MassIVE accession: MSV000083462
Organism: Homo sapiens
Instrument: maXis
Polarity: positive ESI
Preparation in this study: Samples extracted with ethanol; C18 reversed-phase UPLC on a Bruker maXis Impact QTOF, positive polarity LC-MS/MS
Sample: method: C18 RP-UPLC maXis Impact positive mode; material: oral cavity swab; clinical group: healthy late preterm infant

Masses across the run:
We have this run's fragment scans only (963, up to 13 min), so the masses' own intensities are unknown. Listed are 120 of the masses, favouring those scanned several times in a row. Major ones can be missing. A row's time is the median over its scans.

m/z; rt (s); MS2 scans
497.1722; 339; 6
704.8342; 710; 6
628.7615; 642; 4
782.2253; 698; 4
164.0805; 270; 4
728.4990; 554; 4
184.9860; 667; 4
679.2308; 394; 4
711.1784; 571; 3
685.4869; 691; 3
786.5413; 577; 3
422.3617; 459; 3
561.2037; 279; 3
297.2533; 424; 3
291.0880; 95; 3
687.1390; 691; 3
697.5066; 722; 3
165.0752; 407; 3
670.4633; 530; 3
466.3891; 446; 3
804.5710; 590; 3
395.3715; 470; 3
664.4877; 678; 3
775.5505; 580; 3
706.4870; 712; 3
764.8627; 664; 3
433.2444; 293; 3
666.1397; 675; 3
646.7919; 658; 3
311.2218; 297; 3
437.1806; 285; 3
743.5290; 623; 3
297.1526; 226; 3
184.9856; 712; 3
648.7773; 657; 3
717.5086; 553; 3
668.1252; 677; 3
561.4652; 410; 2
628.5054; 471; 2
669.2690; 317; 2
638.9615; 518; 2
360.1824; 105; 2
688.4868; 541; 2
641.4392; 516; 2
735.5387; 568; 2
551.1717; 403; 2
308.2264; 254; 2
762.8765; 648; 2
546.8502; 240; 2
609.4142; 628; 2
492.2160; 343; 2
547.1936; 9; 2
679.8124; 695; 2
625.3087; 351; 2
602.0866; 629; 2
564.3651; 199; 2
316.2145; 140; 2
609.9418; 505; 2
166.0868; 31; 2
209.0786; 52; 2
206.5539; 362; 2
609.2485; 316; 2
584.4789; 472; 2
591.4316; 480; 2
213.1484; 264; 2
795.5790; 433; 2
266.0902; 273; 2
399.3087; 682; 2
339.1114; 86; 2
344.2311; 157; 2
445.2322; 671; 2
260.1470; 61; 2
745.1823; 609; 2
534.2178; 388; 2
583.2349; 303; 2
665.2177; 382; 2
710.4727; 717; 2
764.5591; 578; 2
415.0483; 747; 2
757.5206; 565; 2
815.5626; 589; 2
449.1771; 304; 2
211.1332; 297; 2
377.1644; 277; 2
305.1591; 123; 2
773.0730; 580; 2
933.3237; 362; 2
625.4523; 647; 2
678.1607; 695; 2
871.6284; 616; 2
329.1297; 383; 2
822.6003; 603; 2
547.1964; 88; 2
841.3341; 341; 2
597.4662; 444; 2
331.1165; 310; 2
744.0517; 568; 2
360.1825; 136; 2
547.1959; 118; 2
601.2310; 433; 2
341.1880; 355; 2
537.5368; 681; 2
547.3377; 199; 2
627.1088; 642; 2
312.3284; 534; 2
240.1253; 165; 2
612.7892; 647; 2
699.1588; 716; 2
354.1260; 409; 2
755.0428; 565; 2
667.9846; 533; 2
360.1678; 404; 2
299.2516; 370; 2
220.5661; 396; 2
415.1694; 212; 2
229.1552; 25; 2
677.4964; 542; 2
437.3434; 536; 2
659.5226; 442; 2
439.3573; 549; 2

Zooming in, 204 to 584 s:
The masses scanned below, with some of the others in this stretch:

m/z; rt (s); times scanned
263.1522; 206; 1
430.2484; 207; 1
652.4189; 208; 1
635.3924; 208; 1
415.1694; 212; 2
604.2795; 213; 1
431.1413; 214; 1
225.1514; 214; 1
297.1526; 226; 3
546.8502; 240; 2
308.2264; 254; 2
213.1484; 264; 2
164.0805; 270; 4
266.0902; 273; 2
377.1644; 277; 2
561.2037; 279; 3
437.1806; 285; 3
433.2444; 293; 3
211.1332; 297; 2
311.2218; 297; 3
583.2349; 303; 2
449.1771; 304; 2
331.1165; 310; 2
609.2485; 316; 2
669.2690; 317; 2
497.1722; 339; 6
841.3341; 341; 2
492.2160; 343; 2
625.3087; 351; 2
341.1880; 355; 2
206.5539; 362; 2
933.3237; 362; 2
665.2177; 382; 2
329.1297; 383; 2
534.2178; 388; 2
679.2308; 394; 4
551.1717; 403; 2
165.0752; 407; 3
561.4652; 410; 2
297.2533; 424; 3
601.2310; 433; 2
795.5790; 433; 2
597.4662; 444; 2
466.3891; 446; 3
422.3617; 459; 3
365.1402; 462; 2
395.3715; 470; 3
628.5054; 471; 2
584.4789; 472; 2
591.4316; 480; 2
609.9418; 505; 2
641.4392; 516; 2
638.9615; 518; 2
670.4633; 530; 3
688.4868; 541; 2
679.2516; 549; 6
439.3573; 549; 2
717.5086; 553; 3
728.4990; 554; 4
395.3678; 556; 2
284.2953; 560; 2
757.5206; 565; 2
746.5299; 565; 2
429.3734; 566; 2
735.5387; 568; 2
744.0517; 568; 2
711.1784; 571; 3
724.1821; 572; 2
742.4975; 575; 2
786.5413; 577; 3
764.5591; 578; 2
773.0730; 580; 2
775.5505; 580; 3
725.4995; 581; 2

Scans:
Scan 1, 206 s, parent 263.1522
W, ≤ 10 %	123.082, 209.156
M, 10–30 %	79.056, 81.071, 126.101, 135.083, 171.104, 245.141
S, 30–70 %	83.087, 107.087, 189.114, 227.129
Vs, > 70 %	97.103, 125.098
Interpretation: Probably MG 9:1;O2, C12H22O6, as [M+H]+. Confidence 0.76.
Peak formulas, by exact mass:
79.056 C6H7+
81.071 C6H9+
83.087 C6H11+
97.103 C7H13+
107.087 C8H11+
123.082 C8H11O+
125.098 C8H13O+
135.083 C9H11O+
171.104 C9H15O3+ loss of C3H8O3
189.114 C9H17O4+ loss of C3H6O2
227.129 C12H19O4+ loss of 2 H2O
245.141 C12H21O5+ loss of H2O

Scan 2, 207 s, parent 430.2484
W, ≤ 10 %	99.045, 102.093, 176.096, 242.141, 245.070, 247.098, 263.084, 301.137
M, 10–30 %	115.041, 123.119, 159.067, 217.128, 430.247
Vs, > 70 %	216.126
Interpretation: Likely COC(=O)CCC(=O)OCCN1C(C)(C)CC(OC(=O)CCC(=O)OC)CC1(C)C (C21H35NO8, [M+H]+). Confidence 0.76.
Peak formulas, by exact mass:
99.045 C5H7O2+
102.093 C5H12NO+
115.041 C5H7O3+ (*C(=O)CCC(=O)OC)
123.119 C9H15+
159.067 C7H11O4+ (*CCOC(=O)CCC(=O)OC)
216.126 C10H18NO4+
242.141 C12H20NO4+
245.070 C10H13O7+
430.247 C21H36NO8+ precursor
Ranked candidates for C21H35NO8 [M+H]+:
COC(=O)CCC(=O)OCCN1C(C)(C)CC(OC(=O)CCC(=O)OC)CC1(C)C: 0.76
other: 0.24

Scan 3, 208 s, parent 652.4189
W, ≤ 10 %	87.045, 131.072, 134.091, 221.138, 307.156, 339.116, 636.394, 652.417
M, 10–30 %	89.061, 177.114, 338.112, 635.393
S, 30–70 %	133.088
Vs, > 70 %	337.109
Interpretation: Ion formula probably C28H62NO15+. This scan alone may not settle the call.

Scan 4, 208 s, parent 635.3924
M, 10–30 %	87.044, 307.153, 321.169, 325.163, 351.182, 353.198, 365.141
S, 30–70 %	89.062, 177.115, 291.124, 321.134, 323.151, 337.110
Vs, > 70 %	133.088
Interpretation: Likely HO-PEG14-OH, OCCOCCOCCOCCOCCOCCOCCOCCOCCOCCOCCOCCOCCOCCO (C28H58O15, [M+H]+). Confidence 0.77. Class: Organooxygen compounds.
Peak formulas, by exact mass:
87.044 C4H7O2+
89.062 C4H9O2+ (*CCOCCO)
133.088 C6H13O3+ (*CCOCCOCCO)
177.115 C8H17O4+ (*CCOCCOCCOCCO)
291.124 C16H19O5+
321.134 C17H21O6+
321.169 C18H25O5+
323.151 C17H23O6+
Ranked candidates for C28H58O15 [M+H]+:
HO-PEG14-OH, OCCOCCOCCOCCOCCOCCOCCOCCOCCOCCOCCOCCOCCOCCO: 0.77
other: 0.23

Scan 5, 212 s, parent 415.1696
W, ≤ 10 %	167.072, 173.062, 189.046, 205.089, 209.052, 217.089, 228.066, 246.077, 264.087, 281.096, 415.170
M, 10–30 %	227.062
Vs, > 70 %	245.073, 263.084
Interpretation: Ranked ion formulas (unconfirmed): C22H27N2O4S+ 0.45.

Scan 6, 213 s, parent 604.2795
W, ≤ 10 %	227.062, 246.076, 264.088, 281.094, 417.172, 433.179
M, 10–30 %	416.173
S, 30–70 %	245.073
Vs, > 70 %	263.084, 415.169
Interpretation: Ion formula probably C30H39N5NaO7+. Another ion of the same compound would help confirm this. Confidence 0.64.

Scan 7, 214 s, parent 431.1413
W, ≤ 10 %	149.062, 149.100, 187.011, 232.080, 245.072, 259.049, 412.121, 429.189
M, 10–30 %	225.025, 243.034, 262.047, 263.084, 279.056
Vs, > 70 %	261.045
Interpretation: Ranked ion formulas (unconfirmed): C16H23N4O10+ 0.37.

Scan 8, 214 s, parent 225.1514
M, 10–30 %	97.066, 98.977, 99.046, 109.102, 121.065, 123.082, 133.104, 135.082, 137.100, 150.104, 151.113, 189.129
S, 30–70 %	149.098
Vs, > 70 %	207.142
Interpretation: Ion C13H21O3+, likely [M+H]+ of C13H20O3; structure open. This scan alone may not settle the call. Confidence 0.84.
Peak formulas, by exact mass:
97.066 C6H9O+
99.046 C5H7O2+
109.102 C8H13+
121.065 C8H9O+
123.082 C8H11O+
135.082 C9H11O+ loss of C4H10O2
149.098 C10H13O+ loss of C3H8O2
151.113 C10H15O+ loss of C3H6O2
189.129 C13H17O+ loss of 2 H2O

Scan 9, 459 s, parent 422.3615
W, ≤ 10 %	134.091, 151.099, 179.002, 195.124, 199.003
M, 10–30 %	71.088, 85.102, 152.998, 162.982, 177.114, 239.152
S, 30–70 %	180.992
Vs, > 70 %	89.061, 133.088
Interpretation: Low-mass fragments fit 89.061 C4H9O2+, 85.102 C6H13+. Often a marker: 89.061 (polyethylene glycol unit); isomers are possible.

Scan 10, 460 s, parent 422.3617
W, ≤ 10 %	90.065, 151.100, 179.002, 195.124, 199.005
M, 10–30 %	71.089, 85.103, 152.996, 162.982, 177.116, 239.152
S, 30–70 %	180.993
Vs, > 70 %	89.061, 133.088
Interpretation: Low-mass fragments fit 89.061 C4H9O2+, 85.103 C6H13+. Often a marker: 89.061 (polyethylene glycol unit); isomers are possible.

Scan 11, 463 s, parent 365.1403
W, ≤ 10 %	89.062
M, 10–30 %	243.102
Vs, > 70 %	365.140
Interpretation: Ion C20H22NaO5+, likely [M+Na]+ of C20H22O5; structure open. Confidence 0.83. Class: Benzene and substituted derivatives. This scan alone may not settle the call.
Ranked candidates for C20H22O5 [M+Na]+:
Di(propylene glycol) dibenzoate, CC(COCC(C)OC(=O)c1ccccc1)OC(=O)c1ccccc1: 0.23
2-(2-benzoyloxypropoxy)propyl benzoate, CC(COC(=O)c1ccccc1)OCC(C)OC(=O)c1ccccc1: 0.16
3-(3-benzoyloxypropoxy)propyl benzoate, O=C(OCCCOCCCOC(=O)c1ccccc1)c1ccccc1: 0.12
2-(1-benzoyloxypropan-2-yloxy)propyl benzoate, CC(COC(=O)c1ccccc1)OC(C)COC(=O)c1ccccc1: 0.05
other: 0.44

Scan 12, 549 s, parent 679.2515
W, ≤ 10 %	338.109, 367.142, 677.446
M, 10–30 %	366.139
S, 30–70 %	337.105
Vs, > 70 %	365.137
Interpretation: Ranked ion formulas (unconfirmed): C40H39O10+ 0.11.

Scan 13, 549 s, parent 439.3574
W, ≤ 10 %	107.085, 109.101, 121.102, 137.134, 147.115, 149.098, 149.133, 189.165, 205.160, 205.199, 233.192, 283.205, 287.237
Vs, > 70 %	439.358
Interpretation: Ion C30H47O2+, likely [M+H]+ of C30H46O2; structure open. Confidence 0.79. Class: Prenol lipids.
Peak formulas, by exact mass:
107.085 C8H11+
109.101 C8H13+
121.102 C9H13+
137.134 C10H17+
149.098 C10H13O+
149.133 C11H17+
189.165 C14H21+
205.160 C14H21O+
233.192 C16H25O+
283.205 C20H27O+
287.237 C20H31O+
439.358 C30H47O2+ precursor
Ranked candidates for C30H46O2 [M+H]+:
Olean-12-ene-3,11-dione, CC1(C)CCC2(C)CCC3(C)C(=CC(=O)C4C5(C)CCC(=O)C(C)(C)C5CCC43C)C2C1: 0.13
CC1(CO)CCC2(C)CCC3(C)C(=CC(=O)C4C5(C)CC=CC(C)(C)C5CCC43C)C2C1: 0.10
CC1CCC2(C)CCC3(C)C(=CC(=O)C4C5(C)CCC(=O)C(C)(C)C5CCC43C)C2C1C: 0.09
CC1CCC2(C)CCC3(C)C(=CCC4C5(C)C=C(O)C(=O)C(C)(C)C5CCC43C)C2C1C: 0.05
other: 0.63

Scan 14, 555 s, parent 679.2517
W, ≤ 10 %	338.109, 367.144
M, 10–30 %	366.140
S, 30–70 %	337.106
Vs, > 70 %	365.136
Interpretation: Ranked ion formulas (unconfirmed): C40H39O10+ 0.13.

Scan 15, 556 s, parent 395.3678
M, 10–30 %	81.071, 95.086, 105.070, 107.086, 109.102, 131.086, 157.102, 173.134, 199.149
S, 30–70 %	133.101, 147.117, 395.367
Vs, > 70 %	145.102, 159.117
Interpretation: Ion formula probably C29H47+. Confidence 0.88. Class: Steroids and steroid derivatives.
Peak formulas, by exact mass:
81.071 C6H9+
95.086 C7H11+
105.070 C8H9+
107.086 C8H11+
109.102 C8H13+
131.086 C10H11+
133.101 C10H13+
145.102 C11H13+
147.117 C11H15+
157.102 C12H13+
159.117 C12H15+
173.134 C13H17+
199.149 C15H19+
395.367 C29H47+ precursor
Ranked candidates:
Ikshusterol, CCC(CCC(C)C1CCC2C3C(O)C=C4CC(O)CCC4(C)C3CCC12C)C(C)C as [M+H-2H2O]+: 0.19
Stigmast-4-ene-3,6-diol, CCC(CCC(C)C1CCC2C3CC(O)C4=CC(O)CCC4(C)C3CCC12C)C(C)C as [M+H-2H2O]+: 0.04
CCC(CCC(C)C1CCC2C3C=CC4=CC=CCC4(C)C3CCC12C)C(C)C as [M+H]+: 0.04
other: 0.73

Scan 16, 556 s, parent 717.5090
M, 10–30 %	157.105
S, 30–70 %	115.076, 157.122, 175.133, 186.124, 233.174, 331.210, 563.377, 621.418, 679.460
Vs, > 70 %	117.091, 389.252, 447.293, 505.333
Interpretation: Ranked ion formulas (unconfirmed): C39H74O9P+ 0.33; C46H69O6+ 0.16.

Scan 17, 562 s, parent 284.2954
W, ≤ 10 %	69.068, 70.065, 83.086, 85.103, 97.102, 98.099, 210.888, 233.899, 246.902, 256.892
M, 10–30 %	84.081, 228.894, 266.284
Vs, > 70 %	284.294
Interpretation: Ion C18H38NO+, likely [M+H]+ of C18H37NO; structure open.

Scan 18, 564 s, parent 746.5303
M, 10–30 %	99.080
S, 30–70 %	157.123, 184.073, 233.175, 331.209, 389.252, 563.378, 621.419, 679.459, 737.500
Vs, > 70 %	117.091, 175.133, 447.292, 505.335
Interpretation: Ranked ion formulas (unconfirmed): C40H77NO9P+ 0.27.

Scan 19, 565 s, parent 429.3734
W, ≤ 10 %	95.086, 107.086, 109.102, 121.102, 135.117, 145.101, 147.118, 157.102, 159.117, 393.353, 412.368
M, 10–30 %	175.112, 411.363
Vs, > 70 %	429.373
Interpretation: [M+H]+ of C29H48O2; a weak lead is CCC(CCC(C)C1CCC2C3C(=O)C=C4CC(O)CCC4(C)C3CCC12C)C(C)C or something close to it. Confidence 0.51. Class: Steroids and steroid derivatives.
Peak formulas, by exact mass:
95.086 C7H11+
107.086 C8H11+
109.102 C8H13+
121.102 C9H13+
135.117 C10H15+
145.101 C11H13+
147.118 C11H15+
157.102 C12H13+
159.117 C12H15+
175.112 C12H15O+
393.353 C29H45+ loss of 2 H2O
411.363 C29H47O+ loss of H2O
429.373 C29H49O2+ precursor
Ranked candidates for C29H48O2 [M+H]+:
CCC(CCC(C)C1CCC2C3C(=O)C=C4CC(O)CCC4(C)C3CCC12C)C(C)C: 0.24
6alpha-hydroxystigmast-4-en-3-one, CCC(CCC(C)C1CCC2C3CC(O)C4=CC(=O)CCC4(C)C3CCC12C)C(C)C: 0.10
CCC(CCC(C)C1CCC2C3C(C=O)=C4CC(O)CCC4(C)C3CCC12C)C(C)C: 0.05
other: 0.61

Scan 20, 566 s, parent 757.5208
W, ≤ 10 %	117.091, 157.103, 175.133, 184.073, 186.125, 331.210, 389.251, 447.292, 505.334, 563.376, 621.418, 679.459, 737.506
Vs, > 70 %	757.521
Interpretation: Ion formula probably C42H75N2NaO6P+. Another ion of the same compound would help confirm this. Confidence 0.83.
Peak formulas, by exact mass:
117.091 C6H13O2+
157.103 C12H13+
175.133 C9H19O3+
186.125 C11H17NNa+
757.521 C42H75N2NaO6P+ precursor

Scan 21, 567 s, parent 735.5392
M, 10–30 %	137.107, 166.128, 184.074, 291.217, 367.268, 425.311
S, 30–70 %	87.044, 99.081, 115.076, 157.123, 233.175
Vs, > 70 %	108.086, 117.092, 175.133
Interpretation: Ion formula probably C42H76N2O6P+. This scan alone may not settle the call. Confidence 0.78.
Peak formulas, by exact mass:
87.044 C4H7O2+
99.081 C6H11O+
115.076 C6H11O2+
117.092 C6H13O2+
137.107 C8H13N2+
157.123 C9H17O2+
175.133 C9H19O3+
184.074 C5H15NO4P+
367.268 C25H35O2+

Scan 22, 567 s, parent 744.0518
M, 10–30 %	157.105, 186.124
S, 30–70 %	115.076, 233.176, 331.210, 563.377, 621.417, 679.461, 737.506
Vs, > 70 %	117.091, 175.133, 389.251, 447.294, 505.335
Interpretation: No annotation.

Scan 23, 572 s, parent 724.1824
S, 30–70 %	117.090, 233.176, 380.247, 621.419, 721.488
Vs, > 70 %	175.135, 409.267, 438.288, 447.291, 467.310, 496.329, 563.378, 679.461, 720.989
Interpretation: Unknown.

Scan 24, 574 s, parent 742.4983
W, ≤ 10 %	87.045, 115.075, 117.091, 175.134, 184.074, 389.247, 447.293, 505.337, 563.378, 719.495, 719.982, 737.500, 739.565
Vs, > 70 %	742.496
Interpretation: Low-mass fragments fit 87.045 C4H7O2+. Ranked ion formulas (unconfirmed): C40H73NO9P+ 0.11.

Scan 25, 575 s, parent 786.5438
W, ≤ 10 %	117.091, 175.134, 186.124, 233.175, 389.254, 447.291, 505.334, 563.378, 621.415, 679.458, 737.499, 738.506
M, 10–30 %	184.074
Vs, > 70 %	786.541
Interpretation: Ion formula probably C44H78NNaO7P+. Another ion of the same compound would help confirm this. Confidence 0.75.
Peak formulas, by exact mass:
117.091 C6H13O2+
175.134 C9H19O3+
186.124 C11H17NNa+
233.175 C12H25O4+
786.541 C44H78NNaO7P+ precursor

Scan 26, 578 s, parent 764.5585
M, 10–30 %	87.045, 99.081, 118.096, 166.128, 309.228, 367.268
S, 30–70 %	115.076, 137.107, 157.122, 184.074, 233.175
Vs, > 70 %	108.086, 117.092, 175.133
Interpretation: Lipid: PC O-36:6 (C44H78NO7P, [M+H]+). Only the total of carbons and double bonds is known.
Peak formulas, by exact mass:
87.045 C4H7O2+
99.081 C6H11O+
115.076 C6H11O2+
117.092 C6H13O2+
157.122 C9H17O2+
175.133 C9H19O3+
184.074 C5H15NO4P+
233.175 C12H25O4+

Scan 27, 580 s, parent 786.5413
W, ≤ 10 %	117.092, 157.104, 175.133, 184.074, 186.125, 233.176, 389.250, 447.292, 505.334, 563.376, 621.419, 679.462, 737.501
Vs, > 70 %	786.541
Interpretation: Comes out with scan 26, and together they fit one molecule, C44H78NO7P, as [M+H]+ there and [M+Na]+ here. Probably PC O-36:6, C44H78NO7P, as [M+Na]+. Another ion of the same compound would help confirm this. Confidence 0.73.
Peak formulas, by exact mass:
117.092 C6H13O2+
157.104 C12H13+
175.133 C9H19O3+
186.125 C11H17NNa+
233.176 C12H25O4+
786.541 C44H78NNaO7P+ precursor

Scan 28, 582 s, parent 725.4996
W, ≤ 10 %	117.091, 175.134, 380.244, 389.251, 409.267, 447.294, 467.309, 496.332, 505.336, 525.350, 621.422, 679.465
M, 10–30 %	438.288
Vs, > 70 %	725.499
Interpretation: Precursor loses C2H6O to 679.465.

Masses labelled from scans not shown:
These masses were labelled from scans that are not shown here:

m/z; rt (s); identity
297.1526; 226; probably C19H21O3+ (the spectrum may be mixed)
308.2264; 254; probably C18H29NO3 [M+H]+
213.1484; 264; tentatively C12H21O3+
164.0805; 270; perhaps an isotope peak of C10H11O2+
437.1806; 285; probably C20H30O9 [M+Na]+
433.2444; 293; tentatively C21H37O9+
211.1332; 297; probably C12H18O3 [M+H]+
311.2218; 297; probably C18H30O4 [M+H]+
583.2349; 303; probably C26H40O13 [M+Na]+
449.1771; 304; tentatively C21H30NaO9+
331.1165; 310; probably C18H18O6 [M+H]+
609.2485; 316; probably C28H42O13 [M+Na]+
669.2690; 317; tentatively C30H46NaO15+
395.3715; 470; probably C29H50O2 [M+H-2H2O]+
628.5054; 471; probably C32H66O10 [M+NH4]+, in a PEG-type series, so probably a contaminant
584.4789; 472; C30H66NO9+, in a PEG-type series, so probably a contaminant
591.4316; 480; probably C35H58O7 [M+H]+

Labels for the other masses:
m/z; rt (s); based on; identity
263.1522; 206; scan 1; likely MG 9:1;O2, C12H22O6 [M+H]+
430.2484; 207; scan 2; likely COC(=O)CCC(=O)OCCN1C(C)(C)CC(OC(=O)CCC(=O)OC)CC1(C)C, C21H35NO8 [M+H]+, usually a lab contaminant
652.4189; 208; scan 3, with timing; probably [M+NH4]+ of the molecule that gives 635.3924 (likely HO-PEG14-OH), usually a lab contaminant
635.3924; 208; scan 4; likely HO-PEG14-OH, C28H58O15 [M+H]+, usually a lab contaminant
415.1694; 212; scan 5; unlabelled
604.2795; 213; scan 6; tentatively C30H39N5NaO7+
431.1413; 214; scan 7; unlabelled
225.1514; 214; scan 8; probably C13H20O3 [M+H]+
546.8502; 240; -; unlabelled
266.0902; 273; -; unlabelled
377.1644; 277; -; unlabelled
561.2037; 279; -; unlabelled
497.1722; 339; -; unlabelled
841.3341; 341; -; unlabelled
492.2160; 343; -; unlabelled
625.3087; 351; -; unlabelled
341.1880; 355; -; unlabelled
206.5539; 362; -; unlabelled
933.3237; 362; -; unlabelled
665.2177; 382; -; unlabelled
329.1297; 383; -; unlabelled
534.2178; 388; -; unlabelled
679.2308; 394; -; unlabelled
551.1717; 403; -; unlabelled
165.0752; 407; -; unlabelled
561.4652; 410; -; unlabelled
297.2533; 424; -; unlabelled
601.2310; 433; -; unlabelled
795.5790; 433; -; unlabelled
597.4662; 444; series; probably an ethoxylated polymer, in a series 44.026 Da apart in neutral mass
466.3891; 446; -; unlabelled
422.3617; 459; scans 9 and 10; unlabelled
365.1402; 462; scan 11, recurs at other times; probably C20H22O5 [M+Na]+ (perhaps background, or a peak's tail)
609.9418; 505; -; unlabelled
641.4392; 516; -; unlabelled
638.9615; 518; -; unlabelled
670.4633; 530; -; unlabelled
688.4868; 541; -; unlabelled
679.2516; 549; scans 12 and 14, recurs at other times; unlabelled (perhaps background, or a peak's tail)
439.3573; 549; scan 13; probably C30H46O2 [M+H]+
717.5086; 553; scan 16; unlabelled
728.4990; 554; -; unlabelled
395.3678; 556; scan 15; tentatively C29H47+
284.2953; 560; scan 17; probably C18H37NO [M+H]+
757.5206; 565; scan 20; tentatively C42H75N2NaO6P+
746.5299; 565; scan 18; unlabelled
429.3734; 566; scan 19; tentatively CCC(CCC(C)C1CCC2C3C(=O)C=C4CC(O)CCC4(C)C3CCC12C)C(C)C or an isomer, C29H48O2 [M+H]+
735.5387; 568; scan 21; tentatively C42H76N2O6P+
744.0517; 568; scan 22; unlabelled
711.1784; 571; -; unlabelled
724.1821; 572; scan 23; unlabelled
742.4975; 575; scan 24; unlabelled
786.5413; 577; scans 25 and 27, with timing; probably [M+Na]+ of the molecule that gives 764.5591 (PC O-36:6)
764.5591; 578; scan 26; PC O-36:6, C44H78NO7P [M+H]+
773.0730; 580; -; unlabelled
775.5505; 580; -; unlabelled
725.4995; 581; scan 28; unlabelled

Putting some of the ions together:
- At 208 s, 2 masses probably come from one molecule, likely HO-PEG14-OH (C28H58O15), usually a lab contaminant: 635.3924 [M+H]+ and 652.4189 [M+NH4]+.
- At 578 s, 2 masses probably come from one molecule, PC O-36:6 (C44H78NO7P): 764.5591 [M+H]+ and 786.5413 [M+Na]+.